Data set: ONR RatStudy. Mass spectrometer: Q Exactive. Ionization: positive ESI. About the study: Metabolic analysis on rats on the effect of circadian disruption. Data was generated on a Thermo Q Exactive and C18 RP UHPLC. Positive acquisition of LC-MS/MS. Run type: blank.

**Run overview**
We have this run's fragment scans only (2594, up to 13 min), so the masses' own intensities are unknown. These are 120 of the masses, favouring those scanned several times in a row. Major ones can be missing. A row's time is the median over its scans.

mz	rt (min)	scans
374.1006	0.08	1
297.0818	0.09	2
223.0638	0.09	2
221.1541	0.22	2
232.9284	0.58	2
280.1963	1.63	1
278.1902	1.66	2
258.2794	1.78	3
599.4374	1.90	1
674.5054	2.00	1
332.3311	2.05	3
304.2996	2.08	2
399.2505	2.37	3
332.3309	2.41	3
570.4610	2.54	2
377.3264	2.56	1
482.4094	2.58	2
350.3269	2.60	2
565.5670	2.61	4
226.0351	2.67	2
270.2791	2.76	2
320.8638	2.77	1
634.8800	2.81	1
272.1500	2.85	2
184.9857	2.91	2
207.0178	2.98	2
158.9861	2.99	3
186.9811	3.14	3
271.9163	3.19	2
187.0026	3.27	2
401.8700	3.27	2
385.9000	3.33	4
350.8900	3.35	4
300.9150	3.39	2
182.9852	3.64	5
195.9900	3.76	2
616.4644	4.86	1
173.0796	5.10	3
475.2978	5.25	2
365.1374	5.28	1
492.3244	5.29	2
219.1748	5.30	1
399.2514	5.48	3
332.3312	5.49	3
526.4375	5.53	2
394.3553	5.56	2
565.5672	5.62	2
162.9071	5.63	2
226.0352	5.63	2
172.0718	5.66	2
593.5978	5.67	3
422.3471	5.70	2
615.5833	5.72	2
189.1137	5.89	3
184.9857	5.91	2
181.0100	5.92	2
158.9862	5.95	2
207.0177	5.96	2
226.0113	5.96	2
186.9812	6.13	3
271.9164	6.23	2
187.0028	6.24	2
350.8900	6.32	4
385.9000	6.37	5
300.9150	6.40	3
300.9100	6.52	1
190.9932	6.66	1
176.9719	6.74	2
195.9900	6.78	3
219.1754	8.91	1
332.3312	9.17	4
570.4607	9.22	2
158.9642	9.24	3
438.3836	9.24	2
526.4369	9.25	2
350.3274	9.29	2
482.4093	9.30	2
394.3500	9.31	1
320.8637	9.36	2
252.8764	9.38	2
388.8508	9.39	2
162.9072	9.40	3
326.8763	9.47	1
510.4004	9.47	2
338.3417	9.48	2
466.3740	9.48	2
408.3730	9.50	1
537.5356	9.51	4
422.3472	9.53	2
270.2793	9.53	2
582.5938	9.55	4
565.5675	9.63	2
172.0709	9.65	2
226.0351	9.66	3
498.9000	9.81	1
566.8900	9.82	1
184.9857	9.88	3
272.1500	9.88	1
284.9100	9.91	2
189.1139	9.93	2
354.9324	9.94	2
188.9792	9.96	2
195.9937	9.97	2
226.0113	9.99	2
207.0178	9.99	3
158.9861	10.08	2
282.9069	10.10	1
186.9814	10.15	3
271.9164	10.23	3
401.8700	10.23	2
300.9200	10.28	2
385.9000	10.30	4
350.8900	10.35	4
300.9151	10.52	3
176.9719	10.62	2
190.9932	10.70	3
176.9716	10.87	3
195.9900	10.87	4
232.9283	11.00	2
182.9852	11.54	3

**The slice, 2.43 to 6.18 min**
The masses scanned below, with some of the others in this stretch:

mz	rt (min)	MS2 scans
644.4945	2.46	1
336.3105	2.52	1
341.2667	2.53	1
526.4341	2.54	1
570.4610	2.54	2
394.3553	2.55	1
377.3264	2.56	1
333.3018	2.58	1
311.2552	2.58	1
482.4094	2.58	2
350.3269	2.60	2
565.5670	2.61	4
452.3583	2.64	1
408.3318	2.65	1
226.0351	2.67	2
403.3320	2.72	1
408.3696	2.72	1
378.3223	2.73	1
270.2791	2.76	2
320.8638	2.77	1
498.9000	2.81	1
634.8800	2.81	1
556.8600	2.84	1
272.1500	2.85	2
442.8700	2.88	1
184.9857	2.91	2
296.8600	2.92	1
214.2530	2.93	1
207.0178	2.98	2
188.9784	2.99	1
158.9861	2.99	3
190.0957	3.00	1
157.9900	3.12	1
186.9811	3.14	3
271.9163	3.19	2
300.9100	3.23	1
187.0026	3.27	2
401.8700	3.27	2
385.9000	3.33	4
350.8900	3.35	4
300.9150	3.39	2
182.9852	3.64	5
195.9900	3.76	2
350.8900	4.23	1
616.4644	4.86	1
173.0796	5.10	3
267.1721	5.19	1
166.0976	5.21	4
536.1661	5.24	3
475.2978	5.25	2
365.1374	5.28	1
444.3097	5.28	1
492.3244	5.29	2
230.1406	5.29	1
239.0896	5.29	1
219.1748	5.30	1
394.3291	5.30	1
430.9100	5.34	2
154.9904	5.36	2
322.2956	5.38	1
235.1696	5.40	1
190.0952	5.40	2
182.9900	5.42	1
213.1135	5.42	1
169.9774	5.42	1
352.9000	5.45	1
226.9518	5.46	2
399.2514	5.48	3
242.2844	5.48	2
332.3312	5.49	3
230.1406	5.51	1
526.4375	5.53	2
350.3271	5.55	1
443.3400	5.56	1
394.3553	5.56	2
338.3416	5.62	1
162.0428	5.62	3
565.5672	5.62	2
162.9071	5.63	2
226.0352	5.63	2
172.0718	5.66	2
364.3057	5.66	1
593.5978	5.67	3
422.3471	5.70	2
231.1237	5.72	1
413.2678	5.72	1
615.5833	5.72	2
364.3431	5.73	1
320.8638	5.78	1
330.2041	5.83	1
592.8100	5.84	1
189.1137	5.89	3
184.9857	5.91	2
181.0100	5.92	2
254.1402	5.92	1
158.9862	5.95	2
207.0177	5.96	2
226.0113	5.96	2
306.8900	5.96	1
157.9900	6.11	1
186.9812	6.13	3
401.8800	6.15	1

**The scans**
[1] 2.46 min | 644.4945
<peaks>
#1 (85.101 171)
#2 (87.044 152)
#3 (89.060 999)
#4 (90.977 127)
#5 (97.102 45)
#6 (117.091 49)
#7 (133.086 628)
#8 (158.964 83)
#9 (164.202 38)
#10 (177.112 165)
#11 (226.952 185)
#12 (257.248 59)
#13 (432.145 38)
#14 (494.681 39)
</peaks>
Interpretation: Ion C32H70NO11+, likely [M+NH4]+ of C32H66O11; structure open. Confidence 0.91. Class: Organooxygen compounds.
Chance of each structure for C32H66O11 [M+NH4]+: CCCCCCCCCCCCOCCOCCOCCOCCOCCOCCOCCOCCOCCOCCO 61% | none of these 39%
Assigned peaks: 257.248: C16H33O2+ | 177.112: C8H17O4+ | 133.086: C6H13O3+ | 117.091: C6H13O2+ | 97.102: C7H13+ | 89.060: C4H9O2+ | 87.044: C4H7O2+ | 85.101: C6H13+

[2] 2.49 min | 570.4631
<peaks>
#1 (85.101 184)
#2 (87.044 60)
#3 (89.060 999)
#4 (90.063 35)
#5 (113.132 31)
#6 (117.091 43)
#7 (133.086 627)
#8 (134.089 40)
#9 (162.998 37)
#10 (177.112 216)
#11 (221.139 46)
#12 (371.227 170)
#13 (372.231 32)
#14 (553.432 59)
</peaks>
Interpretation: No formula scored well. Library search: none.

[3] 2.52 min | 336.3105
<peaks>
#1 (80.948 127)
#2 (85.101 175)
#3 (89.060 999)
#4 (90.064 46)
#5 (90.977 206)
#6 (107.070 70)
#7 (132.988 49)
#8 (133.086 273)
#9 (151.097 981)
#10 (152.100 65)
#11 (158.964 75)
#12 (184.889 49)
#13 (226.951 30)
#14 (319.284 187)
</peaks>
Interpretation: Triethylene Glycol Monododecyl Ether, CCCCCCCCCCCCOCCOCCOCCO or a close isomer (C18H38O4, [M+NH4]+). Confidence 0.92. Class: Organooxygen compounds.
Chance of each structure for C18H38O4 [M+NH4]+: Triethylene Glycol Monododecyl Ether, CCCCCCCCCCCCOCCOCCOCCO 35% | 2-[2-[2-(10-methylundecoxy)ethoxy]ethoxy]ethanol, CC(C)CCCCCCCCCOCCOCCOCCO 6% | 2-[2-[2-(3-methylundecoxy)ethoxy]ethoxy]ethanol, CCCCCCCCC(C)CCOCCOCCOCCO 5% | 2-[2-[2-(9-methylundecoxy)ethoxy]ethoxy]ethanol, CCC(C)CCCCCCCCOCCOCCOCCO 4% | 2-[2-[2-(5-methylundecoxy)ethoxy]ethoxy]ethanol, CCCCCCC(C)CCCCOCCOCCOCCO 3% | none of these 47%
Assigned peaks: 319.284: C18H39O4+ | 151.097: C6H15O4+ | 107.070: C4H11O3+ | 85.101: C6H13+

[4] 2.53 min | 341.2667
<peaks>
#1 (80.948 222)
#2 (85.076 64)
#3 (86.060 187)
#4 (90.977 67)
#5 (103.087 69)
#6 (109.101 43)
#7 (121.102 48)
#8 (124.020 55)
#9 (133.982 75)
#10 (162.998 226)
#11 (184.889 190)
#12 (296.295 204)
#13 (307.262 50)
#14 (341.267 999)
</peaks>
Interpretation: Elutes with scan 3, and together they fit one molecule, C18H38O4, as [M+NH4]+ there and [M+Na]+ here. So this ion is probably C18H38NaO4+.

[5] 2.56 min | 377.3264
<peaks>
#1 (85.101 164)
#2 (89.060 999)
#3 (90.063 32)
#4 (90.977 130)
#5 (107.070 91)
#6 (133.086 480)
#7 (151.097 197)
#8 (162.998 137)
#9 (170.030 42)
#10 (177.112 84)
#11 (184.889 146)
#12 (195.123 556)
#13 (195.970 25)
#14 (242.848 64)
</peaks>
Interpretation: Ion C21H45O5+, likely [M+H]+ of C21H44O5; structure open. Confidence 0.97. Class: Organooxygen compounds.
Chance of each structure for C21H44O5 [M+H]+: 2-[2-[2-(2-tridecoxyethoxy)ethoxy]ethoxy]ethanol, CCCCCCCCCCCCCOCCOCCOCCOCCO 46% | 2-[2-[2-[2-(11-methyldodecoxy)ethoxy]ethoxy]ethoxy]ethanol, CC(C)CCCCCCCCCCOCCOCCOCCOCCO 3% | none of these 51%
Assigned peaks: 195.123: C8H19O5+ | 151.097: C6H15O4+ | 107.070: C4H11O3+ | 85.101: C6H13+

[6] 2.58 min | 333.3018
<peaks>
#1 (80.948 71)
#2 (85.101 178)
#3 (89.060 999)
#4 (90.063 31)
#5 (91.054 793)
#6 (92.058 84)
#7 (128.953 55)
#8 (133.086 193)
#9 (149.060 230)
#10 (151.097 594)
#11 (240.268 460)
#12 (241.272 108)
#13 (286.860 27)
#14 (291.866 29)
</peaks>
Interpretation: Ion C19H41O4+, likely [M+H]+ of C19H40O4; structure open. Confidence 0.95. Class: Organooxygen compounds.
Chance of each structure for C19H40O4 [M+H]+: 2-[2-(2-tridecoxyethoxy)ethoxy]ethanol, CCCCCCCCCCCCCOCCOCCOCCO 57% | 2-[2-[2-(11-methyldodecoxy)ethoxy]ethoxy]ethanol, CC(C)CCCCCCCCCCOCCOCCOCCO 4% | none of these 39%
Assigned peaks: 151.097: C6H15O4+ | 91.054: C7H7+ | 85.101: C6H13+

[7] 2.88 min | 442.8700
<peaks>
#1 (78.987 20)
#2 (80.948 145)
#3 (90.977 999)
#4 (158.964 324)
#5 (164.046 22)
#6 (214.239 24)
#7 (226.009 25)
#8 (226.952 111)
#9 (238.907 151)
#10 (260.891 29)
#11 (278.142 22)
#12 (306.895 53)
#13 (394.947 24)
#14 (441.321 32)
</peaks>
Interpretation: Reads as inorganic or metal-containing ion. Confidence 0.80.

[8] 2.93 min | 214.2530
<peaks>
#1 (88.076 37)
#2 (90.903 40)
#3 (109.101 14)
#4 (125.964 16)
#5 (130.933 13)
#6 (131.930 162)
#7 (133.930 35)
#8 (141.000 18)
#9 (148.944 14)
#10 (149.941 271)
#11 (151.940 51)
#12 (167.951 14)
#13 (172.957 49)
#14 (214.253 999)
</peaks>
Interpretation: Tentative composition C14H32N+.

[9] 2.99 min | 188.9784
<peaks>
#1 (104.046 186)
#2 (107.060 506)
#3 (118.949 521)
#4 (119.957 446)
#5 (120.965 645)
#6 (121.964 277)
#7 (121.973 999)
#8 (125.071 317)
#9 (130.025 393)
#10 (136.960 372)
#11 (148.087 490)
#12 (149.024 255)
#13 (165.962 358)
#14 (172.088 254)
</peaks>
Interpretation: Formula candidates: C5H5N2O2S2+, score 0.49. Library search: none.

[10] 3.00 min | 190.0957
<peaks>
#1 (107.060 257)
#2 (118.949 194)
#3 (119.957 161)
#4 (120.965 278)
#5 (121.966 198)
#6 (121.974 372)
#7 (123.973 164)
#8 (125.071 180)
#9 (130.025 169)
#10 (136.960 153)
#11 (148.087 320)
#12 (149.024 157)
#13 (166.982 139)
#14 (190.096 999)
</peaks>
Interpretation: No formula scored well. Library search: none.

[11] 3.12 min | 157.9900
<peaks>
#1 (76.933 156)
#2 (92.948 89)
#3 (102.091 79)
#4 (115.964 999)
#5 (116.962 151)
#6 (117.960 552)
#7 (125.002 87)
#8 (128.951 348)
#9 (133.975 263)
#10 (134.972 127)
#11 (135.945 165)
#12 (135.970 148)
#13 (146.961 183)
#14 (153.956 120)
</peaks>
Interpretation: Reads as inorganic or metal-containing ion. Confidence 0.80.

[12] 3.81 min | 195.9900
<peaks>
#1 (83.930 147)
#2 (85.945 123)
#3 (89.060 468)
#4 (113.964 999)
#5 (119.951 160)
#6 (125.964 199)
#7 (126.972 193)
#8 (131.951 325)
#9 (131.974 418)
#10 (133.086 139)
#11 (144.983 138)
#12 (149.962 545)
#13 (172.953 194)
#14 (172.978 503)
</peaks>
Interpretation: Reads as inorganic or metal-containing ion. Confidence 0.80.

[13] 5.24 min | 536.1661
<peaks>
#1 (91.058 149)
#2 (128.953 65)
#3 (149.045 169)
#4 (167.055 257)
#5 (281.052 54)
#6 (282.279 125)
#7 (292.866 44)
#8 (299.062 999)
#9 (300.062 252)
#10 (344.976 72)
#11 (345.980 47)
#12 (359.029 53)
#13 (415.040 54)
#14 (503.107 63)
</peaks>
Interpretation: Reads as siloxane background ion. Confidence 0.95.

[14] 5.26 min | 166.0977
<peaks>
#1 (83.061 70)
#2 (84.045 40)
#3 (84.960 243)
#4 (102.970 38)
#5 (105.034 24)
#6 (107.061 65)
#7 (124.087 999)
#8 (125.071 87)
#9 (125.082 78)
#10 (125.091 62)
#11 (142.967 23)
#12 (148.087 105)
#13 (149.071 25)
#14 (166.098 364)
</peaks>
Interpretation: Ion C8H12N3O+, likely [M+H]+ of C8H11N3O; structure open. Confidence 0.86.
Chance of each structure for C8H11N3O [M+H]+: N-(2,4-diaminophenyl)acetamide, CC(=O)Nc1ccc(N)cc1N 5% | CC(=O)Nc1cnc(C)nc1C (in silico) 5% | N-(2,5-dimethylpyrimidin-4-yl)acetamide, CC(=O)Nc1nc(C)ncc1C (in silico) 3% | none of these 87%
Assigned peaks: 166.098: precursor | 148.087: C8H10N3+ | 125.071: C6H9N2O+ | 124.087: C6H10N3+ | 107.061: C6H7N2+ | 83.061: C4H7N2+

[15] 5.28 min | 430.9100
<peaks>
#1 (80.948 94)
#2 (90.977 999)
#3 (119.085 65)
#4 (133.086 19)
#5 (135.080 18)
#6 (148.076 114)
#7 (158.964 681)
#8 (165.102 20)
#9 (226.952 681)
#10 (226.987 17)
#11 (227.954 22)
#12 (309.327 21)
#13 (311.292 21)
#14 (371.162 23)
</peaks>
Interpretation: Reads as salt cluster ion. Confidence 0.80.

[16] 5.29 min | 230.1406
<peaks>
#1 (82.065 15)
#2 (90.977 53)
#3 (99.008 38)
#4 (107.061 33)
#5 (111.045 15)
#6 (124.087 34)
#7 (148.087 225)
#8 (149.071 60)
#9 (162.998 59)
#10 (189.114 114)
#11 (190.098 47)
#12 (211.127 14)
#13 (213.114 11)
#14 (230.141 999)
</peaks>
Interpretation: Tentative composition C12H16N5+. Confidence 0.81. Class: Diazines.
Assigned peaks: 230.141: precursor | 213.114: C12H13N4+ | 189.114: C10H13N4+ | 148.087: C8H10N3+ | 124.087: C6H10N3+ | 107.061: C6H7N2+ | 82.065: C5H8N+

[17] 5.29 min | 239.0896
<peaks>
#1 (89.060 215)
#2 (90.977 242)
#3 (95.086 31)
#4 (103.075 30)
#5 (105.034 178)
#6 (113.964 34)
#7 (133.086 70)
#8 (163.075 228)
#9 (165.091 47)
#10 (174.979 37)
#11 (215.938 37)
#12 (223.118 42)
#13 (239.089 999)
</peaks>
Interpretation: No formula scored well. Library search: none.

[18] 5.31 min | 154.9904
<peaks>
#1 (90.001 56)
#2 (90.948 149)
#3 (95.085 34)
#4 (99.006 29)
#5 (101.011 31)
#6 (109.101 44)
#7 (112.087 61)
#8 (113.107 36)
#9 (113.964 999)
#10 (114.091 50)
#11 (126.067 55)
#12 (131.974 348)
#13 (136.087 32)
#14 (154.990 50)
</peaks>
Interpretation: Likely iron adduct ion: FeC4H7N2O+. Confidence 0.96.

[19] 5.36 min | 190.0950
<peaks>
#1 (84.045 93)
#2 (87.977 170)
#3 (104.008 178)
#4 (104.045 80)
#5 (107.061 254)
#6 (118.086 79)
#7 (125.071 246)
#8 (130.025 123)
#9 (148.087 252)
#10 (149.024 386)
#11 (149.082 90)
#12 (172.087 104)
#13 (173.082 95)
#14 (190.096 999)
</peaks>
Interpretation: No formula scored well. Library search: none.

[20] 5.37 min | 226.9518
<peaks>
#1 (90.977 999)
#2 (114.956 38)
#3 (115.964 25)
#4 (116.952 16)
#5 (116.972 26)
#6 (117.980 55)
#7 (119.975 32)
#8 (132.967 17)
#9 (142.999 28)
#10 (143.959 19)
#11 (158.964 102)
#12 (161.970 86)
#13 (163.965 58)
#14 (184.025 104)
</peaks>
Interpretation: Reads as salt cluster ion. Confidence 0.80.

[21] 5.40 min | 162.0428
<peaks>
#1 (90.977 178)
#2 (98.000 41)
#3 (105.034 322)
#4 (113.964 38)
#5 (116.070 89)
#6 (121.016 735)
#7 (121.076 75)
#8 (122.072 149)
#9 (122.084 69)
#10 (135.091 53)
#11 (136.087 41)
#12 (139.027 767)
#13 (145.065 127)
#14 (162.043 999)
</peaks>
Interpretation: No formula scored well. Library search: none.

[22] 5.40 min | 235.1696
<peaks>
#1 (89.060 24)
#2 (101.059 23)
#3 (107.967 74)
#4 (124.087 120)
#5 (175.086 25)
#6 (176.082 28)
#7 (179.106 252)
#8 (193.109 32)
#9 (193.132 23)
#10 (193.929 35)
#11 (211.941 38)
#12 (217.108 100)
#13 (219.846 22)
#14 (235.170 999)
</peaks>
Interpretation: Tentative composition C15H23O2+. A better scan would help confirm this.

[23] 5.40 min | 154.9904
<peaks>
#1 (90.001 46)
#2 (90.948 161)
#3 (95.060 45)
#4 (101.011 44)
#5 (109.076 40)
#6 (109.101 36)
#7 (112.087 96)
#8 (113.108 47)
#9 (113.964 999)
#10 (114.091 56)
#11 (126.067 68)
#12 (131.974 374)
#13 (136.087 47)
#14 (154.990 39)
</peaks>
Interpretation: Likely iron adduct ion: FeC4H7N2O+. Confidence 0.96.

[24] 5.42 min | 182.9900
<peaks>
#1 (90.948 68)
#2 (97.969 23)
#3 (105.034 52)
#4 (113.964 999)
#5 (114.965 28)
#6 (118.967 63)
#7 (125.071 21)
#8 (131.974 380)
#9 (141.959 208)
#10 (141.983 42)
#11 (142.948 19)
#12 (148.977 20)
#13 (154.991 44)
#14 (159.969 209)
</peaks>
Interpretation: Reads as inorganic or metal-containing ion. Confidence 0.80.

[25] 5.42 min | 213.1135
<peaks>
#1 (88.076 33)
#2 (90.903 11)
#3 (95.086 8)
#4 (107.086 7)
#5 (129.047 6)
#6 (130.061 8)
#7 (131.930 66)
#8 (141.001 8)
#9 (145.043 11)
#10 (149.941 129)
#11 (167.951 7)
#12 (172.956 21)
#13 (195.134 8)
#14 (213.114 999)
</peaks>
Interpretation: Reads as inorganic or metal-containing ion. A better scan would help confirm this. Confidence 0.78.

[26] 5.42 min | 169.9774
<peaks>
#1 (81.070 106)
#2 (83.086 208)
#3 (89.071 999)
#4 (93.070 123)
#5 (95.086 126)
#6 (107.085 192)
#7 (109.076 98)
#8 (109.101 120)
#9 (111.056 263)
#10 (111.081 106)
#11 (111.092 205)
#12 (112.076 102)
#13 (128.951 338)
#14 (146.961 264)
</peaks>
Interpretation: No formula scored well. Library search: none.

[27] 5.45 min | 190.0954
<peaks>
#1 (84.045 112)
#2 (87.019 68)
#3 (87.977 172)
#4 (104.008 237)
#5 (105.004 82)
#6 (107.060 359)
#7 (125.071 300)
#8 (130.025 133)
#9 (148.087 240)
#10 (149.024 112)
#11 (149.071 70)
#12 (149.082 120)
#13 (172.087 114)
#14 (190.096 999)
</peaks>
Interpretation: No formula scored well. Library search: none.

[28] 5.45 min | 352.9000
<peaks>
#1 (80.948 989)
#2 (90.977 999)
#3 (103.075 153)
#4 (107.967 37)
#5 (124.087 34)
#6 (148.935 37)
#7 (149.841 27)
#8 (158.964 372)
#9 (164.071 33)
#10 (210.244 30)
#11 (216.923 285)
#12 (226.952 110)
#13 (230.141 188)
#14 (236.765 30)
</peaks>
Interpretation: Reads as inorganic or metal-containing ion. Confidence 0.80.

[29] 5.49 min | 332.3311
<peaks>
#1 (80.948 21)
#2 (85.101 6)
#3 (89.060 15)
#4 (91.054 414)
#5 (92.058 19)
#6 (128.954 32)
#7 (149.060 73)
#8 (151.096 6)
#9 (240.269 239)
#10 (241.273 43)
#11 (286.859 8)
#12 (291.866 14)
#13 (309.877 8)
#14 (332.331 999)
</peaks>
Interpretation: Likely Benzyl-dimethyl-tetradecylammonium, CCCCCCCCCCCCCC[N+](C)(C)Cc1ccccc1 or a close isomer (C23H42N, [M]+). Confidence 0.83. Class: Benzene and substituted derivatives.
Chance of each structure for C23H42N [M]+: Benzyl-dimethyl-tetradecylammonium, CCCCCCCCCCCCCC[N+](C)(C)Cc1ccccc1 46% | none of these 54%
Assigned peaks: 332.331: precursor | 240.269: C16H34N+ | 91.054: C7H7+

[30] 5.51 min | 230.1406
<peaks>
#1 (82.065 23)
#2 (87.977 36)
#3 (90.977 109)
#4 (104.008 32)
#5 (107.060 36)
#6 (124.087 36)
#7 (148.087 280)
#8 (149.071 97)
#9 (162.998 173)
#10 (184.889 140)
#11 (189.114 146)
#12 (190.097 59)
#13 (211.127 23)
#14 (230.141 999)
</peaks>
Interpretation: Tentative composition C12H16N5+.

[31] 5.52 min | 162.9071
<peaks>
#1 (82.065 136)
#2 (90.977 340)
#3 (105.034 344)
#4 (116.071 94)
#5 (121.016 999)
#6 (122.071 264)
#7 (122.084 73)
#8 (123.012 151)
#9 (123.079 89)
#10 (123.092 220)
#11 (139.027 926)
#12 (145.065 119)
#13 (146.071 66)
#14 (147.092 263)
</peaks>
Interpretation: No formula scored well. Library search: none.

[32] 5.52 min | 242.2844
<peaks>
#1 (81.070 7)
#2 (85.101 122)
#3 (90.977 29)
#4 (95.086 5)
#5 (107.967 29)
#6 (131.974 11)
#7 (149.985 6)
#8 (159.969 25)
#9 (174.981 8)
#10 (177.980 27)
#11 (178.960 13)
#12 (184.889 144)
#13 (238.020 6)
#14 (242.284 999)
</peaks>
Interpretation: Composition C16H36N+; not identified further.

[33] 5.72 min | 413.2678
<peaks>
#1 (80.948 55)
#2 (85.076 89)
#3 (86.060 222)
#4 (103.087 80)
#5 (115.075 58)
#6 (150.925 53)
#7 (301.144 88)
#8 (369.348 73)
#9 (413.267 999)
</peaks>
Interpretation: Formula candidates: C18H41N2O6S+, score 0.17. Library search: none.

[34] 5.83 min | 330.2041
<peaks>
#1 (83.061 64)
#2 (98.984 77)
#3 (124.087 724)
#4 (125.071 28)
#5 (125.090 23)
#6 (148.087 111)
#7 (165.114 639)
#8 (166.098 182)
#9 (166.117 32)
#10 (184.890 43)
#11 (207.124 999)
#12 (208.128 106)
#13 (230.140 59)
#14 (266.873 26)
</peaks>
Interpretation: No formula scored well. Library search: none.

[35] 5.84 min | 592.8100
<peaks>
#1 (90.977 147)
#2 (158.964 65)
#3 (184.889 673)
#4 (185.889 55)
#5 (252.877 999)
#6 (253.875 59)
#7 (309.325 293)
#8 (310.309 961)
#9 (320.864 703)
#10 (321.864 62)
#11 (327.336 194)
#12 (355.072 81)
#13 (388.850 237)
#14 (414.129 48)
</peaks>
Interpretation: Reads as inorganic or metal-containing ion. Confidence 0.80.

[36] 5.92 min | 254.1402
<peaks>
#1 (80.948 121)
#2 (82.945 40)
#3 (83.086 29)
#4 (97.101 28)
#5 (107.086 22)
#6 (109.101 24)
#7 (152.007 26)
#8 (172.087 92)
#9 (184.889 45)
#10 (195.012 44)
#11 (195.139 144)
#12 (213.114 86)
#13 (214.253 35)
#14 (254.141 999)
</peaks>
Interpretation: No formula scored well. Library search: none.

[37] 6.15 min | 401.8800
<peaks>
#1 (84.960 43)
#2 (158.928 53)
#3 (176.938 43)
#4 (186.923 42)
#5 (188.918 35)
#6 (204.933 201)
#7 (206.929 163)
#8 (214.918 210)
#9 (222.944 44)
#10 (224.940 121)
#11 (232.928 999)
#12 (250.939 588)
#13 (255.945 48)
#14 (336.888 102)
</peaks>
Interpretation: Reads as inorganic or metal-containing ion. Confidence 0.80.

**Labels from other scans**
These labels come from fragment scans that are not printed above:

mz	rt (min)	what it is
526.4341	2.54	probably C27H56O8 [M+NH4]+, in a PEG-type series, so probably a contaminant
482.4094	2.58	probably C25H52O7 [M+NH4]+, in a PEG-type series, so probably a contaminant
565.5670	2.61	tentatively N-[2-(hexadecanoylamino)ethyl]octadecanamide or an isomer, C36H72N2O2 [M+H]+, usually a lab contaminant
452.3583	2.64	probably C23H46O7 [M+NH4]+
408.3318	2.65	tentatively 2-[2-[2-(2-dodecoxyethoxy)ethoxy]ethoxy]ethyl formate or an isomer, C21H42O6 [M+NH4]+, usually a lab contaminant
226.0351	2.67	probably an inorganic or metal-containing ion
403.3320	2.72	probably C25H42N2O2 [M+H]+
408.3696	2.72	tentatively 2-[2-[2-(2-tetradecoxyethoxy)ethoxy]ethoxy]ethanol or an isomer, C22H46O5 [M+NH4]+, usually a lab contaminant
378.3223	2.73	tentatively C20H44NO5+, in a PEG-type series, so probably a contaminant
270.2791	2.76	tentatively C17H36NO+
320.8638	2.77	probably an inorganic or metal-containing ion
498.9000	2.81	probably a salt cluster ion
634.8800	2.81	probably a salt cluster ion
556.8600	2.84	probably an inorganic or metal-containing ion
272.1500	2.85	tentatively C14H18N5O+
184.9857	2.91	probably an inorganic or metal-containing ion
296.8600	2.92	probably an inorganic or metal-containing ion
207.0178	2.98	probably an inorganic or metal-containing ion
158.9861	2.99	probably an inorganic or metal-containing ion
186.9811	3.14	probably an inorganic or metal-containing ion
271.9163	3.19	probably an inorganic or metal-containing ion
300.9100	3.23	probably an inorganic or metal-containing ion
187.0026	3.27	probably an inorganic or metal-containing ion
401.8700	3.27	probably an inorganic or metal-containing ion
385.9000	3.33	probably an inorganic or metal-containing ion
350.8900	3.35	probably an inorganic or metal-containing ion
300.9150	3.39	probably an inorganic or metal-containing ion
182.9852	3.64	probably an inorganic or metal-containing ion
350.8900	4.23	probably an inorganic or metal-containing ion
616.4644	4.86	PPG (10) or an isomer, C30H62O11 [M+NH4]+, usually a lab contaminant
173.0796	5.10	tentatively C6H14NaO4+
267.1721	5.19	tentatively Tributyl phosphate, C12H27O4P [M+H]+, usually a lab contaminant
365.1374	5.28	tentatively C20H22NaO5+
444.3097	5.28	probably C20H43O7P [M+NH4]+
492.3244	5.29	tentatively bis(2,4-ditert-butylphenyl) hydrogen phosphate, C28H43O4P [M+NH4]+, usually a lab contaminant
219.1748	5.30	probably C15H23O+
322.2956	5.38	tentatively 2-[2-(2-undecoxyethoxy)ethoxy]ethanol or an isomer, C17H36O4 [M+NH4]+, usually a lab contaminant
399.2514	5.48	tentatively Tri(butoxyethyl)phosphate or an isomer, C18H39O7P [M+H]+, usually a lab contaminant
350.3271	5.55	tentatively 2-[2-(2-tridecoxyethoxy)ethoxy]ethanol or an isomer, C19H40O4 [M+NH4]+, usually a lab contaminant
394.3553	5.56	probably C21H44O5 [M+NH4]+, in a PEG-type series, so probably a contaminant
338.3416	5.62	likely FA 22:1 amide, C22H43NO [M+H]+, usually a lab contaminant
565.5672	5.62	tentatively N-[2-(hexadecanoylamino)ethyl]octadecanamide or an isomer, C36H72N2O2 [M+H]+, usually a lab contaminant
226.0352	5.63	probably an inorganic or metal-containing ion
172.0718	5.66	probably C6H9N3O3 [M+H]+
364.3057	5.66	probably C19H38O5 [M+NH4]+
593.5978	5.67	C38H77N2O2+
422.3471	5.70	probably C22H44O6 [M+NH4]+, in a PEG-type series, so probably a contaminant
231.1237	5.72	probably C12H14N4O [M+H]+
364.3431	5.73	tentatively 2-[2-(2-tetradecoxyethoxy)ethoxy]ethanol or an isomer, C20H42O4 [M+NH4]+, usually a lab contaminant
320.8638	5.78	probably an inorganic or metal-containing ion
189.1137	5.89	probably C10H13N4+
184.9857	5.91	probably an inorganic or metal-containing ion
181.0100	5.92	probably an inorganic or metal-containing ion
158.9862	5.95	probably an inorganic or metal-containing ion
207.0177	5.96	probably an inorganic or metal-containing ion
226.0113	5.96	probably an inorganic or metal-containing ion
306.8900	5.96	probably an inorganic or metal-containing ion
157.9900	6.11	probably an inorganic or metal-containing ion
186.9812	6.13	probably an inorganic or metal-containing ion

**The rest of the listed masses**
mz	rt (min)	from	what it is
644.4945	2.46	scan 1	probably C32H66O11 [M+NH4]+, in a PEG-type series, so probably a contaminant
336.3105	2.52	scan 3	Triethylene Glycol Monododecyl Ether or an isomer, C18H38O4 [M+NH4]+, usually a lab contaminant
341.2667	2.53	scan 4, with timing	probably [M+Na]+ of the molecule that gives 336.3105 (Triethylene Glycol Monododecyl Ether or an isomer), usually a lab contaminant
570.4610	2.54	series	probably a PEG-type polymer or detergent, in a series with steps of C2H4O
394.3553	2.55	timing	probably [M+NH4]+ of the molecule that gives 377.3264 (C21H44O5)
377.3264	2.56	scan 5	probably C21H44O5 [M+H]+
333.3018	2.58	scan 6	probably C19H40O4 [M+H]+
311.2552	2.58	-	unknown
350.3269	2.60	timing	probably [M+NH4]+ of the molecule that gives 333.3018 (C19H40O4)
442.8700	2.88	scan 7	probably an inorganic or metal-containing ion
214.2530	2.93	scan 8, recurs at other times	tentatively C14H32N+ (perhaps background, or a peak's tail)
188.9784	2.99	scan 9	unknown
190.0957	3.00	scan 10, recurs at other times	unknown (perhaps background, or a peak's tail)
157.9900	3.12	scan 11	probably an inorganic or metal-containing ion
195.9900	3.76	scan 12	probably an inorganic or metal-containing ion
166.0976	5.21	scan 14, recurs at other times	probably C8H11N3O [M+H]+ (perhaps background, or a peak's tail)
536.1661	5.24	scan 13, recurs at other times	probably a siloxane background ion (perhaps background, or a peak's tail)
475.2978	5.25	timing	probably [M+H]+ of the molecule that gives 492.3244 (C28H43O4P), usually a lab contaminant
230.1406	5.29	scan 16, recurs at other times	tentatively C12H16N5+ (perhaps background, or a peak's tail)
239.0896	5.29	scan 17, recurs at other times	unknown (perhaps background, or a peak's tail)
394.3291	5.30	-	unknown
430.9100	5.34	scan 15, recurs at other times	probably a salt cluster ion (perhaps background, or a peak's tail)
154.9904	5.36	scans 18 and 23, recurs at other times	probably an iron adduct ion (perhaps background, or a peak's tail)
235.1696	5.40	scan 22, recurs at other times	tentatively C15H23O2+ (perhaps background, or a peak's tail)
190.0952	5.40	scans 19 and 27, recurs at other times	unknown (perhaps background, or a peak's tail)
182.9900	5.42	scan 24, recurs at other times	probably an inorganic or metal-containing ion (perhaps background, or a peak's tail)
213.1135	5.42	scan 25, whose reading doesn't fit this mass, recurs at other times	unknown (perhaps background, or a peak's tail)
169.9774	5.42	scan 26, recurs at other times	unknown (perhaps background, or a peak's tail)
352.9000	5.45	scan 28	probably an inorganic or metal-containing ion
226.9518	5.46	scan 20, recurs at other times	probably a salt cluster ion (perhaps background, or a peak's tail)
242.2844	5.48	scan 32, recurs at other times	probably C16H36N+ (perhaps background, or a peak's tail)
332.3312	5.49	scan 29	likely Benzyl-dimethyl-tetradecylammonium or an isomer, C23H42N [M]+, usually a lab contaminant
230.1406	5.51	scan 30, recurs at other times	tentatively C12H16N5+ (perhaps background, or a peak's tail)
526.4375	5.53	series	probably a PEG-type polymer or detergent, in a series with steps of C2H4O
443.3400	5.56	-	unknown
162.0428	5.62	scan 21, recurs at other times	unknown (perhaps background, or a peak's tail)
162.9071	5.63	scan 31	unknown
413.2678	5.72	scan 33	unknown
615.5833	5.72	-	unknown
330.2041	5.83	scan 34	unknown
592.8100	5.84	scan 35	probably an inorganic or metal-containing ion
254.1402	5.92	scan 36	unknown
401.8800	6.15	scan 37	probably an inorganic or metal-containing ion

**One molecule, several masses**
- At 2.52 min, 2 masses probably come from one molecule, Triethylene Glycol Monododecyl Ether or an isomer (C18H38O4), usually a lab contaminant: 336.3105 [M+NH4]+ and 341.2667 [M+Na]+.
- At 2.56 min, 2 masses probably come from one molecule, C21H44O5: 377.3264 [M+H]+ and 394.3553 [M+NH4]+.
- At 2.58 min, 2 masses probably come from one molecule, C19H40O4: 333.3018 [M+H]+ and 350.3269 [M+NH4]+.
- At 5.29 min, 2 masses probably come from one molecule, tentatively bis(2,4-ditert-butylphenyl) hydrogen phosphate (C28H43O4P), usually a lab contaminant: 492.3244 [M+NH4]+ and 475.2978 [M+H]+.